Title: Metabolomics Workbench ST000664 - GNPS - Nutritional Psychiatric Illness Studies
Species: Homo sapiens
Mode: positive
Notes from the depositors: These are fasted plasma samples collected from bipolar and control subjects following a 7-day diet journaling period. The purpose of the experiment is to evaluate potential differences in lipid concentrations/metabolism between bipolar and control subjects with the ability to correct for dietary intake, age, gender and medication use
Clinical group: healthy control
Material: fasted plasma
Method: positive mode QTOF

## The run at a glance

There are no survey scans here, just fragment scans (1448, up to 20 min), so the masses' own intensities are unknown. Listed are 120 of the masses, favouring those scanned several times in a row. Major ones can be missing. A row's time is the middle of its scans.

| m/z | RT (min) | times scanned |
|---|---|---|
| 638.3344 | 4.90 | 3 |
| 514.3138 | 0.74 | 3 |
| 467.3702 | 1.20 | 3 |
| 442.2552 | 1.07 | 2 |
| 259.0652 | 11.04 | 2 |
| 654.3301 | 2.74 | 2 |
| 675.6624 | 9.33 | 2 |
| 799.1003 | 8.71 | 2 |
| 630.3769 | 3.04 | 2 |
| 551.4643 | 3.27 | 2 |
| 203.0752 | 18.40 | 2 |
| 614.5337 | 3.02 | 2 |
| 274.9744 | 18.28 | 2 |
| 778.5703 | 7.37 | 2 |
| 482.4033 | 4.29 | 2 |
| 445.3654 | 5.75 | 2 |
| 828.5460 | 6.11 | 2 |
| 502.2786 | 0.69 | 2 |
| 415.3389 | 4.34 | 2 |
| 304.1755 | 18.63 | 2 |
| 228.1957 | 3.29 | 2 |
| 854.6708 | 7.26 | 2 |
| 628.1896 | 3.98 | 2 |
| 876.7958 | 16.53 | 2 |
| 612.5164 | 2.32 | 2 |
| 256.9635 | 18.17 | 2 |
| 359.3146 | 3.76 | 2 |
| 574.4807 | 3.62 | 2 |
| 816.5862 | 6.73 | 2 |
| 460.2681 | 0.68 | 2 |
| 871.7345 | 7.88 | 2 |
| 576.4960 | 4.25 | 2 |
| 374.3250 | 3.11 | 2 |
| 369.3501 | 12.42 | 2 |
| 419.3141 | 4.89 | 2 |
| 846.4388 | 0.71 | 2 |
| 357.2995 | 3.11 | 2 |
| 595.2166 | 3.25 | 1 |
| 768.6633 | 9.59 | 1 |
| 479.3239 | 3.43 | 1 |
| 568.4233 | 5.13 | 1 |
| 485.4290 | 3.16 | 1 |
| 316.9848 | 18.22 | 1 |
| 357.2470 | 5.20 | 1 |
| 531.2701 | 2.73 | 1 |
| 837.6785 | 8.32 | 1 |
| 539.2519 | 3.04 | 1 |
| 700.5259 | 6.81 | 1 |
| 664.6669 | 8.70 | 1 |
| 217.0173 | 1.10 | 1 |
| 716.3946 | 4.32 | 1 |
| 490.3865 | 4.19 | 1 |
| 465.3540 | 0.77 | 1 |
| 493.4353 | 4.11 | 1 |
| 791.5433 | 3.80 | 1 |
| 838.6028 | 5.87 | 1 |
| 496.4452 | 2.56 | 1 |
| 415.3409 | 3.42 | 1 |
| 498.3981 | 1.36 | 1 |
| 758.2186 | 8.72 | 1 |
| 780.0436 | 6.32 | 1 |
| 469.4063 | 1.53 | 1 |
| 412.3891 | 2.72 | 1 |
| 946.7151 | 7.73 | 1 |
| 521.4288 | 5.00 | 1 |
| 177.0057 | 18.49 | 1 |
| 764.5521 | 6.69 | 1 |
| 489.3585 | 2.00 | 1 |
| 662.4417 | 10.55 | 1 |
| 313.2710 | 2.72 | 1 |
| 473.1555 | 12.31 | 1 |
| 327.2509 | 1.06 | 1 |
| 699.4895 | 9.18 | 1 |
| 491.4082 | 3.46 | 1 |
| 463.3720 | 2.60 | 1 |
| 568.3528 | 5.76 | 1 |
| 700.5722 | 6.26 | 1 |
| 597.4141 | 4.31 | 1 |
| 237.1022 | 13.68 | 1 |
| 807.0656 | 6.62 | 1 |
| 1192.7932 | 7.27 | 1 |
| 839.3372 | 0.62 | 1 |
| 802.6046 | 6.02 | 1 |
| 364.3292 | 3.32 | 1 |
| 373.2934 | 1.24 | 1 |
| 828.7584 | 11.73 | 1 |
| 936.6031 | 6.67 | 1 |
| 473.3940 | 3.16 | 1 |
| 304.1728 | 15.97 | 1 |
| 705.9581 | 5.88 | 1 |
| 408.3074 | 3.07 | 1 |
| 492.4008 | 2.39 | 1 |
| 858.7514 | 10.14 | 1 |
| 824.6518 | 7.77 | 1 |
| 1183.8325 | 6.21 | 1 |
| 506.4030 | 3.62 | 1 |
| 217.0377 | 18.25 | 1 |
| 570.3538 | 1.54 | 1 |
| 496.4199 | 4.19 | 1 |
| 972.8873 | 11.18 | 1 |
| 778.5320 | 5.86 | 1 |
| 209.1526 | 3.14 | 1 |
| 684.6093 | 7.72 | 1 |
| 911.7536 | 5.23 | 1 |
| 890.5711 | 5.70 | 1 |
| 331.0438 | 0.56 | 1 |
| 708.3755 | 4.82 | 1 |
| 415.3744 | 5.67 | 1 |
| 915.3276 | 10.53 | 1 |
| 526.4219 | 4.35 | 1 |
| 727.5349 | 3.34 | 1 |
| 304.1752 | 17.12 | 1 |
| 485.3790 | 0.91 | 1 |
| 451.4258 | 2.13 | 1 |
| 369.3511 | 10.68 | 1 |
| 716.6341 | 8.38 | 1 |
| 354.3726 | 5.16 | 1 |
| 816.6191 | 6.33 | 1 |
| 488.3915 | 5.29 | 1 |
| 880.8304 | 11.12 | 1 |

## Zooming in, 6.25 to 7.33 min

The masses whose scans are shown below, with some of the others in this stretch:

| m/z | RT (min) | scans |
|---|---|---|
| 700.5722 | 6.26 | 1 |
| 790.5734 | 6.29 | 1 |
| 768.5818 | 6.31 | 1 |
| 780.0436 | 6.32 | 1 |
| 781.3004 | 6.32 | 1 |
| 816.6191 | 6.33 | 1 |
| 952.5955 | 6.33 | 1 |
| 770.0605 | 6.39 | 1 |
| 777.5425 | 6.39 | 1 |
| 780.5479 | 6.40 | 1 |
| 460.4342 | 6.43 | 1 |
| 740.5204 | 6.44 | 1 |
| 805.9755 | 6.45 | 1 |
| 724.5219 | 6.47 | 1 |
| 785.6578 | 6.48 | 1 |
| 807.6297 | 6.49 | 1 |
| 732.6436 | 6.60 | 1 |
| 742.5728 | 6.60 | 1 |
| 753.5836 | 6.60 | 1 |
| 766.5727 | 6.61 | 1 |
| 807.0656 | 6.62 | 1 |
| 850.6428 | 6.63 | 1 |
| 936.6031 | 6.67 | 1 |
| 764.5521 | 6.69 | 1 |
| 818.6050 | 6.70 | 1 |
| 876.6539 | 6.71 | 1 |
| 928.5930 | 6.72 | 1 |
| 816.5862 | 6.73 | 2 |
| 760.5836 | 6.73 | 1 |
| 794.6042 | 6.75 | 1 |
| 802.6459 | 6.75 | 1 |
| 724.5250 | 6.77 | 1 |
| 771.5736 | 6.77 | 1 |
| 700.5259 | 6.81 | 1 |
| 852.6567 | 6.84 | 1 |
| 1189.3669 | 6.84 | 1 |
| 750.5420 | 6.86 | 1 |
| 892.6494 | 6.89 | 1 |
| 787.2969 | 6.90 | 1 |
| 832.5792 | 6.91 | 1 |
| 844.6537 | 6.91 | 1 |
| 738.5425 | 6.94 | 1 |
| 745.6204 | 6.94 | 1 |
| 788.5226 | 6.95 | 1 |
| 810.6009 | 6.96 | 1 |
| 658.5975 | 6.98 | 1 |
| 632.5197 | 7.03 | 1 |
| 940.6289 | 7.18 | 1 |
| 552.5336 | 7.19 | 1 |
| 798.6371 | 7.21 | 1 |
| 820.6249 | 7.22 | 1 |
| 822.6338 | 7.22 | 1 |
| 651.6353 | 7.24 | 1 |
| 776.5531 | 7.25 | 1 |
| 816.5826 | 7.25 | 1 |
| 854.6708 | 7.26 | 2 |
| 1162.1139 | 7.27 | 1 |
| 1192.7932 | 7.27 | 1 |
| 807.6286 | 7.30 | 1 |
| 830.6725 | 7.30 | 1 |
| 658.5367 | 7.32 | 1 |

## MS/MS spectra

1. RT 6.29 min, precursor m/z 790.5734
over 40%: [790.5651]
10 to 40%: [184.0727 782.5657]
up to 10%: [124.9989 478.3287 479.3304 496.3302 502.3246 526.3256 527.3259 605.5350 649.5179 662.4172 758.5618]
ether phosphatidylcholine; PC O-38:7; C46H80NO7P; [M+H]+.
Peaks:
  184.0727 C5H15NO4P+
  478.3287 C24H49NO6P+

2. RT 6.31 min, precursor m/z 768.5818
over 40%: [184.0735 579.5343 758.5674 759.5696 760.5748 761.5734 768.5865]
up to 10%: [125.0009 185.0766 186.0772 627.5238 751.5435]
The ion is C44H83NO7P+. Some main peaks are unassigned, so the spectrum may be mixed.

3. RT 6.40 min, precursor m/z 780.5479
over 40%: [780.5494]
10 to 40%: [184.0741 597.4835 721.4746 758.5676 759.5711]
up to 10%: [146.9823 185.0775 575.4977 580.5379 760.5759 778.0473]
Best ion formula, uncertain: C42H80NNaO8P+.

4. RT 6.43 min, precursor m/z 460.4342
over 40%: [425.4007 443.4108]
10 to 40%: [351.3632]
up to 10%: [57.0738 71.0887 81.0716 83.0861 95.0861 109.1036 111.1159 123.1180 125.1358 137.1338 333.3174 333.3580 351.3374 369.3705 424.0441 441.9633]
C27H58NO4+; most likely C27H54O4 as [M+NH4]+. No structure assigned. Estimated probability 0.78. Class: Glycerolipids.
Peaks:
  351.3632 C24H47O+
  369.3705 C24H49O2+ (C3H9NO2 lost)
  425.4007 C27H53O3+ (H2O + NH3 lost)
  443.4108 C27H55O4+ (NH3 lost)

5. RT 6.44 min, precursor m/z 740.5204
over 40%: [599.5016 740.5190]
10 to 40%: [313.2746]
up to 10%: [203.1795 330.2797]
The ion is C41H75NO8P+. Estimated probability 1.00. Class: Glycerophospholipids.
Peaks:
  313.2746 C19H37O3+
  599.5016 C39H67O4+ (C2H8NO4P lost)
  740.5190 C41H75NO8P+ precursor

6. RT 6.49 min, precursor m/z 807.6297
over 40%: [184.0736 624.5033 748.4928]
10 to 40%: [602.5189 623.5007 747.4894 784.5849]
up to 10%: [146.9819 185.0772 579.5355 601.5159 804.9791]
The ion is C45H89N2NaO6P+. Another ion of the same compound would help confirm this.

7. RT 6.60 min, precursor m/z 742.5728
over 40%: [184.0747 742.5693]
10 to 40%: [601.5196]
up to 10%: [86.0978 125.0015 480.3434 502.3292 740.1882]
ether phosphatidylcholine; PC O-34:3; C42H80NO7P; [M+H]+.
Peaks:
  502.3292 C26H49NO6P+
  601.5196 C39H69O4+
  742.5693 C42H81NO7P+ precursor

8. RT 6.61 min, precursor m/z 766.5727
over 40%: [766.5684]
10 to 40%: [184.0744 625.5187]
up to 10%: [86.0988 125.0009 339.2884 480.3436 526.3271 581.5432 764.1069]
Level 3: PC O-36:5 | C44H80NO7P | [M+H]+.
Peaks:
  125.0009 C2H6O4P+
  184.0744 C5H15NO4P+
  480.3436 C24H51NO6P+
  526.3271 C28H49NO6P+
  766.5684 C44H81NO7P+ precursor

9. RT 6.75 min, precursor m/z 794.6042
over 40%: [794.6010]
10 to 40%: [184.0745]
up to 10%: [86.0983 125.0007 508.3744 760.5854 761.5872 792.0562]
[M+H]+ of PC O-38:5, C46H84NO7P (rule-based lipid annotation).
Peaks:
  125.0007 C2H6O4P+
  184.0745 C5H15NO4P+
  508.3744 C26H55NO6P+
  794.6010 C46H85NO7P+ precursor

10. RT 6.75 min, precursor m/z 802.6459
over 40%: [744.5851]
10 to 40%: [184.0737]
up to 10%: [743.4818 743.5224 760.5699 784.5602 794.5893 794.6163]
Best ion formula, uncertain: C45H90N2O7P+. The selected precursor is its M+1 isotope peak.

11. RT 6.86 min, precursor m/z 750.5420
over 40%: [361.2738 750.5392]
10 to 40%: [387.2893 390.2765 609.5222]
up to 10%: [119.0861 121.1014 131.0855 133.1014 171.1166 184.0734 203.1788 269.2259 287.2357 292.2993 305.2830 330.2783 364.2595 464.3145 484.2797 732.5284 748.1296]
C43H77NO7P+; most likely C43H76NO7P as [M+H]+. No structure assigned. Estimated probability 0.99.
Peaks:
  203.1788 C15H23+
  292.2993 C20H38N+
  361.2738 C23H37O3+
  364.2595 C18H39NO4P+
  387.2893 C25H39O3+
  390.2765 C20H41NO4P+
  484.2797 C25H43NO6P+
  732.5284 C43H75NO6P+ (H2O lost)
  750.5392 C43H77NO7P+ precursor

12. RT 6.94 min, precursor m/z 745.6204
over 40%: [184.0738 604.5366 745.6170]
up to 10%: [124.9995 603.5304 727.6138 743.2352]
Level 3: SM 37:1;O2 | C42H85N2O6P | [M+H]+.
Peaks:
  184.0738 C5H15NO4P+
  745.6170 C42H86N2O6P+ precursor

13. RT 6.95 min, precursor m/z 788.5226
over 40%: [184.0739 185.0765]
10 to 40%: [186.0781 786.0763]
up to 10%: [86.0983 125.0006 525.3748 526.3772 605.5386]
Formula only (level 4): ion C45H75NO8P+; adduct uncertain.
Peaks:
  125.0006 C2H6O4P+
  184.0739 C5H15NO4P+

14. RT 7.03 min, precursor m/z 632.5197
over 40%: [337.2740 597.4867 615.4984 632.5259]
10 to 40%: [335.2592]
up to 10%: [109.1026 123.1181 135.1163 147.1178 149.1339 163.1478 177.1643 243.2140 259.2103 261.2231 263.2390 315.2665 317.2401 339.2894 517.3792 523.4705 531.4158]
Level 3: DG 18:2_18:3 | C39H66O5 | [M+NH4]+.
Peaks:
  261.2231 C18H29O+
  335.2592 C21H35O3+
  337.2740 C21H37O3+
  339.2894 C21H39O3+
  597.4867 C39H65O4+ (H2O + NH3 lost)
  615.4984 C39H67O5+ (NH3 lost)
  632.5259 C39H70NO5+ precursor

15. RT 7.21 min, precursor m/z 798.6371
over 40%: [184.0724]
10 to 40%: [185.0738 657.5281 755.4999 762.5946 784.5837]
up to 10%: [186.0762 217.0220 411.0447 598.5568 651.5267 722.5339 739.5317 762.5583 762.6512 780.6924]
Level 3: PC O-38:3 | C46H88NO7P | [M+H]+.
Peaks:
  184.0724 C5H15NO4P+
  657.5281 C38H74O6P+ (C8H15NO lost)
  762.5946 C46H83O6P+•

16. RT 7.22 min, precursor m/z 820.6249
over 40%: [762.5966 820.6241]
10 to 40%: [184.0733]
Elutes with scan 15, and the two masses fit one molecule, C46H88NO7P, as [M+H]+ there and [M+Na]+ here. From this scan alone: Likely the lipid PC O-40:6 (C48H86NO7P, [M+H]+). Estimated probability 0.81.
Peaks:
  184.0733 C5H15NO4P+
  762.5966 C46H83O6P+•
  820.6241 C48H87NO7P+ precursor

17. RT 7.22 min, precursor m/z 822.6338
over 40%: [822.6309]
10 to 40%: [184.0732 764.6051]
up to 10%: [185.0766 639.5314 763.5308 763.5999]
[M+H]+ of PC O-40:5, C48H88NO7P (rule-based lipid annotation). Only the total of carbons and double bonds is known.
Peaks:
  184.0732 C5H15NO4P+
  763.5999 C46H84O6P+ (C2H5NO lost)
  764.6051 C46H85O6P+•
  822.6309 C48H89NO7P+ precursor

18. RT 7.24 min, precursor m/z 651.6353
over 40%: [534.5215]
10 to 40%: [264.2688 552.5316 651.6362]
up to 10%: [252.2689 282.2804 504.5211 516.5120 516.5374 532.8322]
Lipid Cer 41:2;O2 (C41H79NO3, [M+NH4]+); chains and positions are not fixed. Estimated probability 0.91.
Peaks:
  264.2688 C18H34N+
  282.2804 C18H36NO+
  534.5215 C35H68NO2+ (C6H15NO lost)
  651.6362 C41H83N2O3+ precursor

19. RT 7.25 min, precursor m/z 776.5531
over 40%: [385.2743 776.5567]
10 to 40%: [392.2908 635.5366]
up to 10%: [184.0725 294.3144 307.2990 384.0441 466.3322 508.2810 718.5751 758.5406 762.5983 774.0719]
The ion is C45H79NO7P+. Estimated probability 1.00. Class: Glycerophospholipids.
Peaks:
  184.0725 C5H15NO4P+
  307.2990 C21H39O+
  392.2908 C20H43NO4P+
  508.2810 C27H43NO6P+
  776.5567 C45H79NO7P+ precursor

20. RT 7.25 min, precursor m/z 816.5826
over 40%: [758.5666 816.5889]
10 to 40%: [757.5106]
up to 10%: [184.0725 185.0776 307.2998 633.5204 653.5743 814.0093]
C48H83NO7P+; most likely C48H82NO7P as [M+H]+. No structure assigned. Estimated probability 0.92. Class: Glycerophospholipids.
Peaks:
  184.0725 C5H15NO4P+
  758.5666 C46H79O6P+•
  816.5889 C48H83NO7P+ precursor

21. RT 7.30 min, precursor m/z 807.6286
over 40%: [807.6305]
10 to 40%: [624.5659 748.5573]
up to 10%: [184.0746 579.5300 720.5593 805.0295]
Likely the lipid SM 40:2;O2 (C45H89N2O6P, [M+Na]+). This scan alone may not settle the call. Estimated probability 0.85.
Peaks:
  748.5573 C42H80NNaO6P+ (C3H9N lost)
  807.6305 C45H89N2NaO6P+ precursor

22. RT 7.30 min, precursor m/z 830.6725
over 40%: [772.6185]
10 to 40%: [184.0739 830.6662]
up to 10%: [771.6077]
Best ion formula, uncertain: C47H94N2O7P+. The selected precursor is its M+1 isotope peak. Estimated probability 0.54.

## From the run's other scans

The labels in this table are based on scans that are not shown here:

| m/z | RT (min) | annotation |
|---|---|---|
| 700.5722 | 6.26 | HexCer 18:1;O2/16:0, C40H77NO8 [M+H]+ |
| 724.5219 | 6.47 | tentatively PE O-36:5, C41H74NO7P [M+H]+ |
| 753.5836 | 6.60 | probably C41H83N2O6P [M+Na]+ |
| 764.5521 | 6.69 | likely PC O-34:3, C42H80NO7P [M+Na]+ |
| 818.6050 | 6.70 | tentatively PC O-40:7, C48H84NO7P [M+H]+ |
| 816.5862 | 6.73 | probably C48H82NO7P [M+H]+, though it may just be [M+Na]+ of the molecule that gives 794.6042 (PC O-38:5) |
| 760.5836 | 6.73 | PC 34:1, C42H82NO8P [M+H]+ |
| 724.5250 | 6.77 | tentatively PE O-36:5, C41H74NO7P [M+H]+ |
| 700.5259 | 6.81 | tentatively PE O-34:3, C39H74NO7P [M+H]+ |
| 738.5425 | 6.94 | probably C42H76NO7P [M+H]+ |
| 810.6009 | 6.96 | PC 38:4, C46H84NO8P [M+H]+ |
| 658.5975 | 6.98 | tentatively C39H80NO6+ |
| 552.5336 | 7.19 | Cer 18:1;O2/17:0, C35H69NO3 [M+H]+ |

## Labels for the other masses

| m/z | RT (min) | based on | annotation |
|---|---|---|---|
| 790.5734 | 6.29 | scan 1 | PC O-38:7, C46H80NO7P [M+H]+ |
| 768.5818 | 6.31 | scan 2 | probably C44H83NO7P+ (the spectrum may be mixed) |
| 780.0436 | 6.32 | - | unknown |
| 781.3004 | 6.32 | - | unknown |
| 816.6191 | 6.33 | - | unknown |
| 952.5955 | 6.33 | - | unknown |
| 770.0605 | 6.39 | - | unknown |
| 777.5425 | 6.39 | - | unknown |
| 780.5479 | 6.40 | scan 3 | tentatively C42H80NNaO8P+ |
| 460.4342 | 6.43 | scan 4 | probably C27H54O4 [M+NH4]+ |
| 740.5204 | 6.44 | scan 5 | C41H75NO8P+ |
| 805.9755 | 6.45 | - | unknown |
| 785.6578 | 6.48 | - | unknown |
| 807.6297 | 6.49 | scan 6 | probably C45H89N2NaO6P+ |
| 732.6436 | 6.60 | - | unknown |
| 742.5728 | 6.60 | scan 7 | PC O-34:3, C42H80NO7P [M+H]+ |
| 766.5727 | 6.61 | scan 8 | PC O-36:5, C44H80NO7P [M+H]+ |
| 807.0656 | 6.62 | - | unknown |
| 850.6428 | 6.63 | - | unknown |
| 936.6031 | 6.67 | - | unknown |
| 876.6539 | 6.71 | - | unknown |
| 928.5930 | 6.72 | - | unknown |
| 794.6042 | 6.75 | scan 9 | PC O-38:5, C46H84NO7P [M+H]+ |
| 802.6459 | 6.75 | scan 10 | perhaps an isotope peak of C45H90N2O7P+ |
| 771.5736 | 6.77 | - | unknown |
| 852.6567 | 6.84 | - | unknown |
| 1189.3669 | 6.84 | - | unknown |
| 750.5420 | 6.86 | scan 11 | probably C43H76NO7P [M+H]+ |
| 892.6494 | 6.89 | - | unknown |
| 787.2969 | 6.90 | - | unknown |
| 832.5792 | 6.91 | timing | probably [M+Na]+ of the molecule that gives 810.6009 (PC 38:4) |
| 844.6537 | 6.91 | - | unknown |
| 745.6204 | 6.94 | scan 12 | SM 37:1;O2, C42H85N2O6P [M+H]+ |
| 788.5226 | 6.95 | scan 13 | C45H75NO8P+ |
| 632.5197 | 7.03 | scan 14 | DG 18:2_18:3, C39H66O5 [M+NH4]+ |
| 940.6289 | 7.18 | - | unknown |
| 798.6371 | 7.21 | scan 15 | PC O-38:3, C46H88NO7P [M+H]+ |
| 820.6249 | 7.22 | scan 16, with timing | likely PC O-40:6, C48H86NO7P [M+H]+, though it may just be [M+Na]+ of the molecule that gives 798.6371 (PC O-38:3) |
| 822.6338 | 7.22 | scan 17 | PC O-40:5, C48H88NO7P [M+H]+ |
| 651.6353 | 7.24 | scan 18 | Cer 41:2;O2, C41H79NO3 [M+NH4]+ |
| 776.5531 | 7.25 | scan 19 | C45H79NO7P+ |
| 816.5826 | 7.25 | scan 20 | probably C48H82NO7P [M+H]+ |
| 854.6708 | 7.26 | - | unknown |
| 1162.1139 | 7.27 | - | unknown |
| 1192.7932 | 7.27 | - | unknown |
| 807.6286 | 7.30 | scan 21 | likely SM 40:2;O2, C45H89N2O6P [M+Na]+ |
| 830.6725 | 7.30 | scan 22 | perhaps an isotope peak of C47H94N2O7P+ |
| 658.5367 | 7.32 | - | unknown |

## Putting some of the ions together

- At 6.96 min, 2 masses probably come from one molecule, PC 38:4 (C46H84NO8P): 810.6009 [M+H]+ and 832.5792 [M+Na]+.